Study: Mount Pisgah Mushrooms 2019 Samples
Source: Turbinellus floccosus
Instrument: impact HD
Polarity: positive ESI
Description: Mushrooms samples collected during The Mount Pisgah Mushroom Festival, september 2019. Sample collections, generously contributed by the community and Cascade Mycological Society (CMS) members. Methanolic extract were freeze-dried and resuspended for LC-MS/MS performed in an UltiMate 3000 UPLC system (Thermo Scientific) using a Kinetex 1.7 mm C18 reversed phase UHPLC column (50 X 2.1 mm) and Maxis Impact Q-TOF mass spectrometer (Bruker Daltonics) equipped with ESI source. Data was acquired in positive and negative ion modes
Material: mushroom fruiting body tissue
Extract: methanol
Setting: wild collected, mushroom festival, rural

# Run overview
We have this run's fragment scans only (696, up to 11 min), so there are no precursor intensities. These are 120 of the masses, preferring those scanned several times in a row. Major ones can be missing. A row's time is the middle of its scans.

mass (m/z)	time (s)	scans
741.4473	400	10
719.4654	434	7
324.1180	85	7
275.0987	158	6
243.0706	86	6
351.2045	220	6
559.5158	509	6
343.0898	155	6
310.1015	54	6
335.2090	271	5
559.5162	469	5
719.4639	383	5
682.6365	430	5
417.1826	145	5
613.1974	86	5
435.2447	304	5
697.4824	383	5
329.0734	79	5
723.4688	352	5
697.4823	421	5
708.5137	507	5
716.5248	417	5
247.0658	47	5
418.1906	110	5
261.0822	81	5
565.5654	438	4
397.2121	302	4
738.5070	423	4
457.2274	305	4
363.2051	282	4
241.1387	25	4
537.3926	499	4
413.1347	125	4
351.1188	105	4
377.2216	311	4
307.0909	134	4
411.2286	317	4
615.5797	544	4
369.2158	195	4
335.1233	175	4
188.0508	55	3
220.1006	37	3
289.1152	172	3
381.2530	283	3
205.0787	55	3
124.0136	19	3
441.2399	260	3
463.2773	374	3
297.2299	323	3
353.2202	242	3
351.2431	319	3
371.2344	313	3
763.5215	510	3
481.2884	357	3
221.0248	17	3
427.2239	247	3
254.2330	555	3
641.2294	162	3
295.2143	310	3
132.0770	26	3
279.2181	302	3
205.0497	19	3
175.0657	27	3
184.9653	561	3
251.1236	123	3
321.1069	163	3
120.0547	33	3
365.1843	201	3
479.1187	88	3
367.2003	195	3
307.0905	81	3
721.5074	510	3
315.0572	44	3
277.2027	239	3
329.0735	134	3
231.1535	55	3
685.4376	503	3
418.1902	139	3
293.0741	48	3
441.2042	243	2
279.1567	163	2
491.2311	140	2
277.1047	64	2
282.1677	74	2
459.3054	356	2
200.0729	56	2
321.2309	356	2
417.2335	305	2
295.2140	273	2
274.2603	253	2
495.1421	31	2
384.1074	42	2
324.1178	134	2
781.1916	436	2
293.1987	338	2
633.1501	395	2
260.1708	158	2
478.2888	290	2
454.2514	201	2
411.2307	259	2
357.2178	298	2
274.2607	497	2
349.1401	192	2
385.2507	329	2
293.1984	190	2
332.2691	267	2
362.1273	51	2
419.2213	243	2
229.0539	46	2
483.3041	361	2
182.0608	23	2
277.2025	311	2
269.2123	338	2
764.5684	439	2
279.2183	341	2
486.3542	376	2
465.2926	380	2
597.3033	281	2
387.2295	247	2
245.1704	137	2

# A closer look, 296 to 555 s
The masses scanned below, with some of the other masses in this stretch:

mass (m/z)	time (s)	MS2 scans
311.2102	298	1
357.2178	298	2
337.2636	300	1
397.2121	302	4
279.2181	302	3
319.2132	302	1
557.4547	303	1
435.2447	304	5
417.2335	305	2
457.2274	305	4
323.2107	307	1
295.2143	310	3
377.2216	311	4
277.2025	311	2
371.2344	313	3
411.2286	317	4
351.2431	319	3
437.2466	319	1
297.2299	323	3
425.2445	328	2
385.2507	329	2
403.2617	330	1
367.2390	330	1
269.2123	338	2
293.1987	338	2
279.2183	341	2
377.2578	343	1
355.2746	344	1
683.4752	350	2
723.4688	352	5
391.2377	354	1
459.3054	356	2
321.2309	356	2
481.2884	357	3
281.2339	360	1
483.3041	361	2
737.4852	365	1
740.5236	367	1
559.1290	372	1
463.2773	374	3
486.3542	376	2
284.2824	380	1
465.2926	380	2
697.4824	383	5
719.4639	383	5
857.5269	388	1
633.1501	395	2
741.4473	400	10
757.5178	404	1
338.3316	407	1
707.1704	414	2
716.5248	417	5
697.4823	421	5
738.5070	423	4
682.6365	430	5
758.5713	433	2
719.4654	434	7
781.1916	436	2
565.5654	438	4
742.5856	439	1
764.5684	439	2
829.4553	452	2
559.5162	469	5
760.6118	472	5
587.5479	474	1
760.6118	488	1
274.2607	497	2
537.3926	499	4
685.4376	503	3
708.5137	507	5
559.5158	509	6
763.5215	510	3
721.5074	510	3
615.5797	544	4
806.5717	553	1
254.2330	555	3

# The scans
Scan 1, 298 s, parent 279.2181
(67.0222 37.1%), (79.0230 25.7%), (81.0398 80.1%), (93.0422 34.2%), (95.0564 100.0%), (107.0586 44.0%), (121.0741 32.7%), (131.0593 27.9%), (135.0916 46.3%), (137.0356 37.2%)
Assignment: By mass alone: 135.0916 C8H11N2+. No confident formula. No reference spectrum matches.

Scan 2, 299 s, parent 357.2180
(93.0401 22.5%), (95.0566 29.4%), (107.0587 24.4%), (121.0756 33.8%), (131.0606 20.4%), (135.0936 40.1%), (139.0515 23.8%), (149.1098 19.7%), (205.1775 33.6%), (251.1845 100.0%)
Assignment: Ion formula probably C21H29N2O3+. Some main peaks are unassigned, so the spectrum may be mixed.

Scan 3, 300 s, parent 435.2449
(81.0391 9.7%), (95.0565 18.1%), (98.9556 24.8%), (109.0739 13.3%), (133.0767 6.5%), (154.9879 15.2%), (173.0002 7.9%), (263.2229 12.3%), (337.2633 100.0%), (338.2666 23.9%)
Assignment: No confident formula. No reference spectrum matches.

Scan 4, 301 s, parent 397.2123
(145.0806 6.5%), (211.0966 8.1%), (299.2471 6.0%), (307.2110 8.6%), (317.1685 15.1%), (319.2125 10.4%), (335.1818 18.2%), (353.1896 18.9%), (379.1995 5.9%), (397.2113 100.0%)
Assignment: Ion formula probably C23H29N2O4+.

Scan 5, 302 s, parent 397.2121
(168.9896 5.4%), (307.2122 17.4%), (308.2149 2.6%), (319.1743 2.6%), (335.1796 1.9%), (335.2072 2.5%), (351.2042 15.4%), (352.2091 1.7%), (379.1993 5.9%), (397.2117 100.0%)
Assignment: Ion formula probably C23H29N2O4+. A better scan would help confirm this.

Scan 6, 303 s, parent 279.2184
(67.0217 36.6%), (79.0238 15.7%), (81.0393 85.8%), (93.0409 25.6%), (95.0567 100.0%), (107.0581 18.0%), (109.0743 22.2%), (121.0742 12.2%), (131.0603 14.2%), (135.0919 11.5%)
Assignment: By mass alone: 135.0919 C8H11N2+. No confident formula. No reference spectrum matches.

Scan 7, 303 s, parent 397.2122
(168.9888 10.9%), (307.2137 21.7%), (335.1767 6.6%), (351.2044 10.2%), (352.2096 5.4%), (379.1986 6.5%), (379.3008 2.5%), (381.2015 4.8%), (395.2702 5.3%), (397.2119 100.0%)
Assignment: Ion formula probably C23H29N2O4+. A better scan would help confirm this.

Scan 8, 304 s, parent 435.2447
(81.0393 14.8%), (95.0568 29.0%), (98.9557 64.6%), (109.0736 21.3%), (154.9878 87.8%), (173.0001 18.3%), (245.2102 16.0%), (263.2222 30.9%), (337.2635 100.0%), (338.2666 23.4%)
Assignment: No confident formula. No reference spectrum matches.

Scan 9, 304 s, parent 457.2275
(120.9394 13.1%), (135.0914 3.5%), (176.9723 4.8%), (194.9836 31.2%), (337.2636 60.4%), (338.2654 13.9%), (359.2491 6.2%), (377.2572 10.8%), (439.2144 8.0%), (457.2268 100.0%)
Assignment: Losses from the precursor: H2O to 439.2144, H3PO4 to 359.2491. By mass alone: 135.0914 C8H11N2+. No confident formula. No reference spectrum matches.

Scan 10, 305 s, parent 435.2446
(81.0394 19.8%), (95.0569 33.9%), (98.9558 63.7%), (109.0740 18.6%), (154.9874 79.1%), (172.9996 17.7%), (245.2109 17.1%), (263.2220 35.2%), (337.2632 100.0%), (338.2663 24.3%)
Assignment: No confident formula. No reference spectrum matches.

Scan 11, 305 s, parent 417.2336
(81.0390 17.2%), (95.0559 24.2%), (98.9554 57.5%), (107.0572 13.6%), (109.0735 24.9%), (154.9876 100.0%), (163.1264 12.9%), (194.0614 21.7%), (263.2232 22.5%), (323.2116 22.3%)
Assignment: No confident formula. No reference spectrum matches.

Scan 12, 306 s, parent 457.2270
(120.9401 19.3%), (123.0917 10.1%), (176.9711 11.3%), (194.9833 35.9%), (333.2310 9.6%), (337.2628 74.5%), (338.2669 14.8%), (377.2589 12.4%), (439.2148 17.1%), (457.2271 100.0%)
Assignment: Losses from the precursor: H2O to 439.2148, HPO3 to 377.2589. By mass alone: 123.0917 C7H11N2+. No confident formula. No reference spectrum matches.

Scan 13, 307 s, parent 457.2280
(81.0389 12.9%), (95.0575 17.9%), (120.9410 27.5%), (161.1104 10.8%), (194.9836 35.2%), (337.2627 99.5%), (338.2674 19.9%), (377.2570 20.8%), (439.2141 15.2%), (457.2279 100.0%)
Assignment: No confident formula. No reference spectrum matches.

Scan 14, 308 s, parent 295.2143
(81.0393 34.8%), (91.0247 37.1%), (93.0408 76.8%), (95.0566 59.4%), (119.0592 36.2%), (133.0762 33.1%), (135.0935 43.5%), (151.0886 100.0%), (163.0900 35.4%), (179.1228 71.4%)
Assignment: By mass alone: 133.0762 C8H9N2+. No confident formula. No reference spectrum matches.

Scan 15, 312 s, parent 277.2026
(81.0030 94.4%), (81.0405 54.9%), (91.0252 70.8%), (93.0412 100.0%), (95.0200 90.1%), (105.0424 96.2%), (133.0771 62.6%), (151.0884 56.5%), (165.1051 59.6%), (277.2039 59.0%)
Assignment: No confident formula. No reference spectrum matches.

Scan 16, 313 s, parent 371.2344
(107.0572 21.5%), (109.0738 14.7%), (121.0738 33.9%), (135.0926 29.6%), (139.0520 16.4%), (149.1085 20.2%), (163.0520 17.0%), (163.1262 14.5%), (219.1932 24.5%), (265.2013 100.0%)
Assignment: No confident formula. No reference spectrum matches.

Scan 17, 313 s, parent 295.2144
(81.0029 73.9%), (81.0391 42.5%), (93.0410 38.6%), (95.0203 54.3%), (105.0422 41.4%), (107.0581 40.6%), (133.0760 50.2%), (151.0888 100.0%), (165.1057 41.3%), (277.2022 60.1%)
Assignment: Losses from the precursor: H2O to 277.2022. By mass alone: 133.0760 C8H9N2+. No confident formula. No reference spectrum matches.

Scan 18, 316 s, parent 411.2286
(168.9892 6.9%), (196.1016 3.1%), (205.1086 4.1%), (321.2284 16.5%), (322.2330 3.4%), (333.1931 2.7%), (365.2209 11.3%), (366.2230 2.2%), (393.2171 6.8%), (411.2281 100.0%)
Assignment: Losses from the precursor: H2O to 393.2171, CH2O2 to 365.2209. No confident formula. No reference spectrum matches.

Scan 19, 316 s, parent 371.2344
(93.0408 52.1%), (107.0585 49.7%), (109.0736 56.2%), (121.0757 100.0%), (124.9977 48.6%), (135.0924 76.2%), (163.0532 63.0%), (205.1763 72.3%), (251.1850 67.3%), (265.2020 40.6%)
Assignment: By mass alone: 121.0757 C7H9N2+. No confident formula. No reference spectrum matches.

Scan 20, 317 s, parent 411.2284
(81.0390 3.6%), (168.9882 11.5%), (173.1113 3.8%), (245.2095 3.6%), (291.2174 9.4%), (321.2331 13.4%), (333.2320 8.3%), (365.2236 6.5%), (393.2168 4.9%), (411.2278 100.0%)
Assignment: Losses from the precursor: H2O to 393.2168, CH2O2 to 365.2236. No confident formula. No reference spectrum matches.

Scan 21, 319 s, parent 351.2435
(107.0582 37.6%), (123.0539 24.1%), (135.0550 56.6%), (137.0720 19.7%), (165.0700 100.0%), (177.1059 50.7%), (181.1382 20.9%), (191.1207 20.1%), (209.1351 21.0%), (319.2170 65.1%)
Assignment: Ion formula probably C23H31N2O+. A better scan would help confirm this. Some main peaks are unassigned, so the spectrum may be mixed.

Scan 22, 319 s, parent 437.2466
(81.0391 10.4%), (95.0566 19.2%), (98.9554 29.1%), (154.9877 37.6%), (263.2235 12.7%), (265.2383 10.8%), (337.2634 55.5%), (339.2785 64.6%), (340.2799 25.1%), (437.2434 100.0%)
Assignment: No confident formula. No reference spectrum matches.

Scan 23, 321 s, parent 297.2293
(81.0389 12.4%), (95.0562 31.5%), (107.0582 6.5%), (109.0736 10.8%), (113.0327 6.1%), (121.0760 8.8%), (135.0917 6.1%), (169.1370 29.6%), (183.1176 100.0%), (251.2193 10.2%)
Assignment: By mass alone: 135.0917 C8H11N2+, 121.0760 C7H9N2+. No confident formula. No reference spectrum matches.

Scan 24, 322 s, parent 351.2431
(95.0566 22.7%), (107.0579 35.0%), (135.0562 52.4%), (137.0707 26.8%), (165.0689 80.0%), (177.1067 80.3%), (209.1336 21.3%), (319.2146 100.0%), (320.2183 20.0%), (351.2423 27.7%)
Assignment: Ion formula probably C23H31N2O+. A better scan would help confirm this.

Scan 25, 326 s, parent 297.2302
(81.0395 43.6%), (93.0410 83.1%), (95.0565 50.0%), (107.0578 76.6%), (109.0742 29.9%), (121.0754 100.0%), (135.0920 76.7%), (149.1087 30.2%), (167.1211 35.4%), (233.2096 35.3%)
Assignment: By mass alone: 135.0920 C8H11N2+, 121.0754 C7H9N2+. No confident formula. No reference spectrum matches.

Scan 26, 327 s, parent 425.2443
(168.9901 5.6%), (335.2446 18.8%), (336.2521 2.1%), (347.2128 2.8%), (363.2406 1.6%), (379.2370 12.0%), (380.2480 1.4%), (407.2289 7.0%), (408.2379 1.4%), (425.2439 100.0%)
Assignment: Ion formula probably C25H33N2O4+.

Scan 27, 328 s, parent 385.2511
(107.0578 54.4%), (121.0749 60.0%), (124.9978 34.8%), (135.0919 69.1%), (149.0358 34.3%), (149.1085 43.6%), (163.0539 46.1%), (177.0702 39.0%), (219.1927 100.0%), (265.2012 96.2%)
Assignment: By mass alone: 135.0919 C8H11N2+. No confident formula. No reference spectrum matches.

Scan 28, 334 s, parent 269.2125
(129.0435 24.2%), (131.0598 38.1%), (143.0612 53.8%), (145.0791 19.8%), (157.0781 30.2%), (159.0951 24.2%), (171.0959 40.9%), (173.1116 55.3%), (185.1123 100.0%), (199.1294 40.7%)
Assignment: No confident formula. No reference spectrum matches.

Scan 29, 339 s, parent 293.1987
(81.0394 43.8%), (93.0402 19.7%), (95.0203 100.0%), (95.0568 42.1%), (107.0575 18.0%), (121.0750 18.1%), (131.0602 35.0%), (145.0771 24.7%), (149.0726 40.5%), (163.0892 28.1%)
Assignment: By mass alone: 131.0602 C8H7N2+. No confident formula. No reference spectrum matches.

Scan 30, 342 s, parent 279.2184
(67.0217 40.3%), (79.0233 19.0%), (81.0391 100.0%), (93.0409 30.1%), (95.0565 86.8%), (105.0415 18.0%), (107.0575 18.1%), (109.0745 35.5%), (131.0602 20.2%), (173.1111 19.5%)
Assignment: No confident formula. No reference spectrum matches.

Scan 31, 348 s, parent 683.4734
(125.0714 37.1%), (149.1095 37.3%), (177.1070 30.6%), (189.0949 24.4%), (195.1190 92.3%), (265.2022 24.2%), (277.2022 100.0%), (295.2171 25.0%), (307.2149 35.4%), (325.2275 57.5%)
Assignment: By mass alone: 125.0714 C6H9N2O+. No confident formula. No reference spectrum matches.

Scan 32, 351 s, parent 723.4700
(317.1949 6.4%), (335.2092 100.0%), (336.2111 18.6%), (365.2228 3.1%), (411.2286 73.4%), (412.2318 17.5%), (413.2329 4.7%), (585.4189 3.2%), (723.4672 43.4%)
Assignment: Ranked ion formulas (unconfirmed): C41H63N4O7+ 0.09. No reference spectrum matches.

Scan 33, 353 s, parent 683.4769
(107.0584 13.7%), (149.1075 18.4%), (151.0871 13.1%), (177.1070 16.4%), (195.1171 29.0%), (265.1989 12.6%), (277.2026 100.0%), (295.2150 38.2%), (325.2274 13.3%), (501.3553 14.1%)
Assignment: By mass alone: 151.0871 C8H11N2O+, 149.1075 C9H13N2+. No confident formula. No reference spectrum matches.

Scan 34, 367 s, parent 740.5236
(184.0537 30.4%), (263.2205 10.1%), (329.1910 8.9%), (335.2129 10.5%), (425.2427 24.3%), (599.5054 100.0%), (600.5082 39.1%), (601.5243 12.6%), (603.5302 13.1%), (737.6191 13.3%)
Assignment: Lipid: PE 36:4 (C41H74NO8P, [M+H]+). Sum composition; the individual chains are not resolved.
Annotated peaks: m/z 599.5054 C39H67O4+ | m/z 329.1910 C24H25O+ | m/z 263.2205 C14H31O4+

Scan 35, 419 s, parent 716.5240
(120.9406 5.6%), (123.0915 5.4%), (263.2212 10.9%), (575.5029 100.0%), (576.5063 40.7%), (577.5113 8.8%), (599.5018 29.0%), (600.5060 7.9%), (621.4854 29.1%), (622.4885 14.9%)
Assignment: Lipid: PE 34:2 (C39H74NO8P, [M+H]+).
Annotated peaks: m/z 621.4854 C34H70O7P+ loss of C5H5NO | m/z 575.5029 C37H67O4+ | m/z 263.2212 C14H31O4+

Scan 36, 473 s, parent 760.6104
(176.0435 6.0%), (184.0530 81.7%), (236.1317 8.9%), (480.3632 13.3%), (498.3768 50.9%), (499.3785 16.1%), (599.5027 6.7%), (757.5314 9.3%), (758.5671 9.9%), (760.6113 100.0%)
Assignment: Ion formula probably C46H82NO7+. A better scan would help confirm this.

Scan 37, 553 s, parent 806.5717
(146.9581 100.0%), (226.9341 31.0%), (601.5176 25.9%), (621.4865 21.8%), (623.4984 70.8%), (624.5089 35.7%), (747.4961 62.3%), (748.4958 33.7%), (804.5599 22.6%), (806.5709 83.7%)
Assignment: Ion formula probably C46H81NO8P+. (p = 0.67).
Annotated peaks: m/z 806.5709 C46H81NO8P+ precursor | m/z 747.4961 C43H72O8P+ loss of C3H9N | m/z 601.5176 C39H69O4+

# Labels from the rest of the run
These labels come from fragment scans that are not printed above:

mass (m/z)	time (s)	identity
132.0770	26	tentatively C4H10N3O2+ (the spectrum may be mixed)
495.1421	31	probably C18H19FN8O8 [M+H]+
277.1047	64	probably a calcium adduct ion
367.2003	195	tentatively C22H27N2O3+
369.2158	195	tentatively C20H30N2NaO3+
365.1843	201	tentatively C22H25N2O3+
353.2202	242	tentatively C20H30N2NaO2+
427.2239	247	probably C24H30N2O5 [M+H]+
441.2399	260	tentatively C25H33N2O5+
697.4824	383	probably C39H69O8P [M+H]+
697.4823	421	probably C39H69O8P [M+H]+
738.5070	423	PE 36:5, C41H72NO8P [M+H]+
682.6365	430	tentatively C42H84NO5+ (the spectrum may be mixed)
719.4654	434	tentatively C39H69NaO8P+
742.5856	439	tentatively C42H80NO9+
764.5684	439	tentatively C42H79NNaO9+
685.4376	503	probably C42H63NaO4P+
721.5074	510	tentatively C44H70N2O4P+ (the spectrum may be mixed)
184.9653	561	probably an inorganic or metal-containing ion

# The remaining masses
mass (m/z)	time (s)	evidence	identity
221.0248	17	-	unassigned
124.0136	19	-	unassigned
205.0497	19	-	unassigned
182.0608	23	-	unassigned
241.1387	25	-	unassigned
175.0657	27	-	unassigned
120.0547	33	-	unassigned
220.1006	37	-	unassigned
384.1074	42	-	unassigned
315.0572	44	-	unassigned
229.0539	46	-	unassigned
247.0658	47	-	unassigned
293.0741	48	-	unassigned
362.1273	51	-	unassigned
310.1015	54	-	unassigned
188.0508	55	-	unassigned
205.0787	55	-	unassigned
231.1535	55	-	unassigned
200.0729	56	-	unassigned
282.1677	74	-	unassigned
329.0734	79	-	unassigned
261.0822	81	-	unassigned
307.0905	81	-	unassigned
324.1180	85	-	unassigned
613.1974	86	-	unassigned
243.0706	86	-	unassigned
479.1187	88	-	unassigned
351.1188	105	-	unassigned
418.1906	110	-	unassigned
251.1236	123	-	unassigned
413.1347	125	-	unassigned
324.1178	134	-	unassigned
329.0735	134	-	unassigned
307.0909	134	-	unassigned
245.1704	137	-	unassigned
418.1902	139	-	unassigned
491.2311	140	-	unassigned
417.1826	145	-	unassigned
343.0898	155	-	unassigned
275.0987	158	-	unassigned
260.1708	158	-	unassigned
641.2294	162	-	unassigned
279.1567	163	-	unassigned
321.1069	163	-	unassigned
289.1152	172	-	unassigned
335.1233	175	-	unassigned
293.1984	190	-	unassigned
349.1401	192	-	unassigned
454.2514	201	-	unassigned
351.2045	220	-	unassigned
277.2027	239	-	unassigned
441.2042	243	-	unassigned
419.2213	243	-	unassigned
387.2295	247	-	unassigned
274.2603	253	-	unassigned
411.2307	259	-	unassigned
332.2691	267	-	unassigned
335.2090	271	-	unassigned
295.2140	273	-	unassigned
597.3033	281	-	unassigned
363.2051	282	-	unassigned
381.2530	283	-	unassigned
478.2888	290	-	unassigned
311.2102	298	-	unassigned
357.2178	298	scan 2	tentatively C21H29N2O3+ (the spectrum may be mixed)
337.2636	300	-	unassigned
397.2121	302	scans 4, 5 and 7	tentatively C23H29N2O4+
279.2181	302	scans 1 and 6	unassigned
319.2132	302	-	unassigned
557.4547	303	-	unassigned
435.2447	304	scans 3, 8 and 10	unassigned
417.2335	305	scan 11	unassigned
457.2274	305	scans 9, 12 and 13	unassigned
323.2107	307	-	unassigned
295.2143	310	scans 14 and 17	unassigned
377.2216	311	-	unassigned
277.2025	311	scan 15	unassigned
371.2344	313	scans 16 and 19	unassigned
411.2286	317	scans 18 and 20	unassigned
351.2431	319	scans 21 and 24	tentatively C23H31N2O+ (the spectrum may be mixed)
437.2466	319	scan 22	unassigned
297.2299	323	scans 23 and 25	unassigned
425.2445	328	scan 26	tentatively C25H33N2O4+
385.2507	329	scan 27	unassigned
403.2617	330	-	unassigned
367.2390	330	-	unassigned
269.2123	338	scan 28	unassigned
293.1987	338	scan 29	unassigned
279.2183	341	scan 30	unassigned
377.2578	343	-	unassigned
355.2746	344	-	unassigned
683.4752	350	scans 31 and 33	unassigned
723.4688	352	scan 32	unassigned
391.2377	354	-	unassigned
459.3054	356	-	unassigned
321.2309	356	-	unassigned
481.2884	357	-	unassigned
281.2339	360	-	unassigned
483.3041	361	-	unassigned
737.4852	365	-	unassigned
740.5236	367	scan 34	PE 36:4, C41H74NO8P [M+H]+
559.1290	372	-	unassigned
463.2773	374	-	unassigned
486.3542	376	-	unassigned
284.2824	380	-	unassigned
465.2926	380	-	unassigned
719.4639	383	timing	probably [M+Na]+ of the molecule that gives 697.4824 (C39H69O8P)
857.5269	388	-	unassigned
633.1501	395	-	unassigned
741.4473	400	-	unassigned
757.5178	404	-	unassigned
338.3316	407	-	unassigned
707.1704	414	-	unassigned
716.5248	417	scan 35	PE 34:2, C39H74NO8P [M+H]+
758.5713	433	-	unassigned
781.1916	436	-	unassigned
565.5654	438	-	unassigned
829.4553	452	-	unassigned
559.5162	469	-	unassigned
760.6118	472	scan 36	tentatively C46H82NO7+
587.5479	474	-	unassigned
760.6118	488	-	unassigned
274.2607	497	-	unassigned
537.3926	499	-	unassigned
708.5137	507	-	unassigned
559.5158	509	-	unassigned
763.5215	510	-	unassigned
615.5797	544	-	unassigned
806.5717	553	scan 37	tentatively C46H81NO8P+
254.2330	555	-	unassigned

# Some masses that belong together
- At 383 s, 2 masses probably come from one molecule, C39H69O8P: 697.4824 [M+H]+ and 719.4639 [M+Na]+.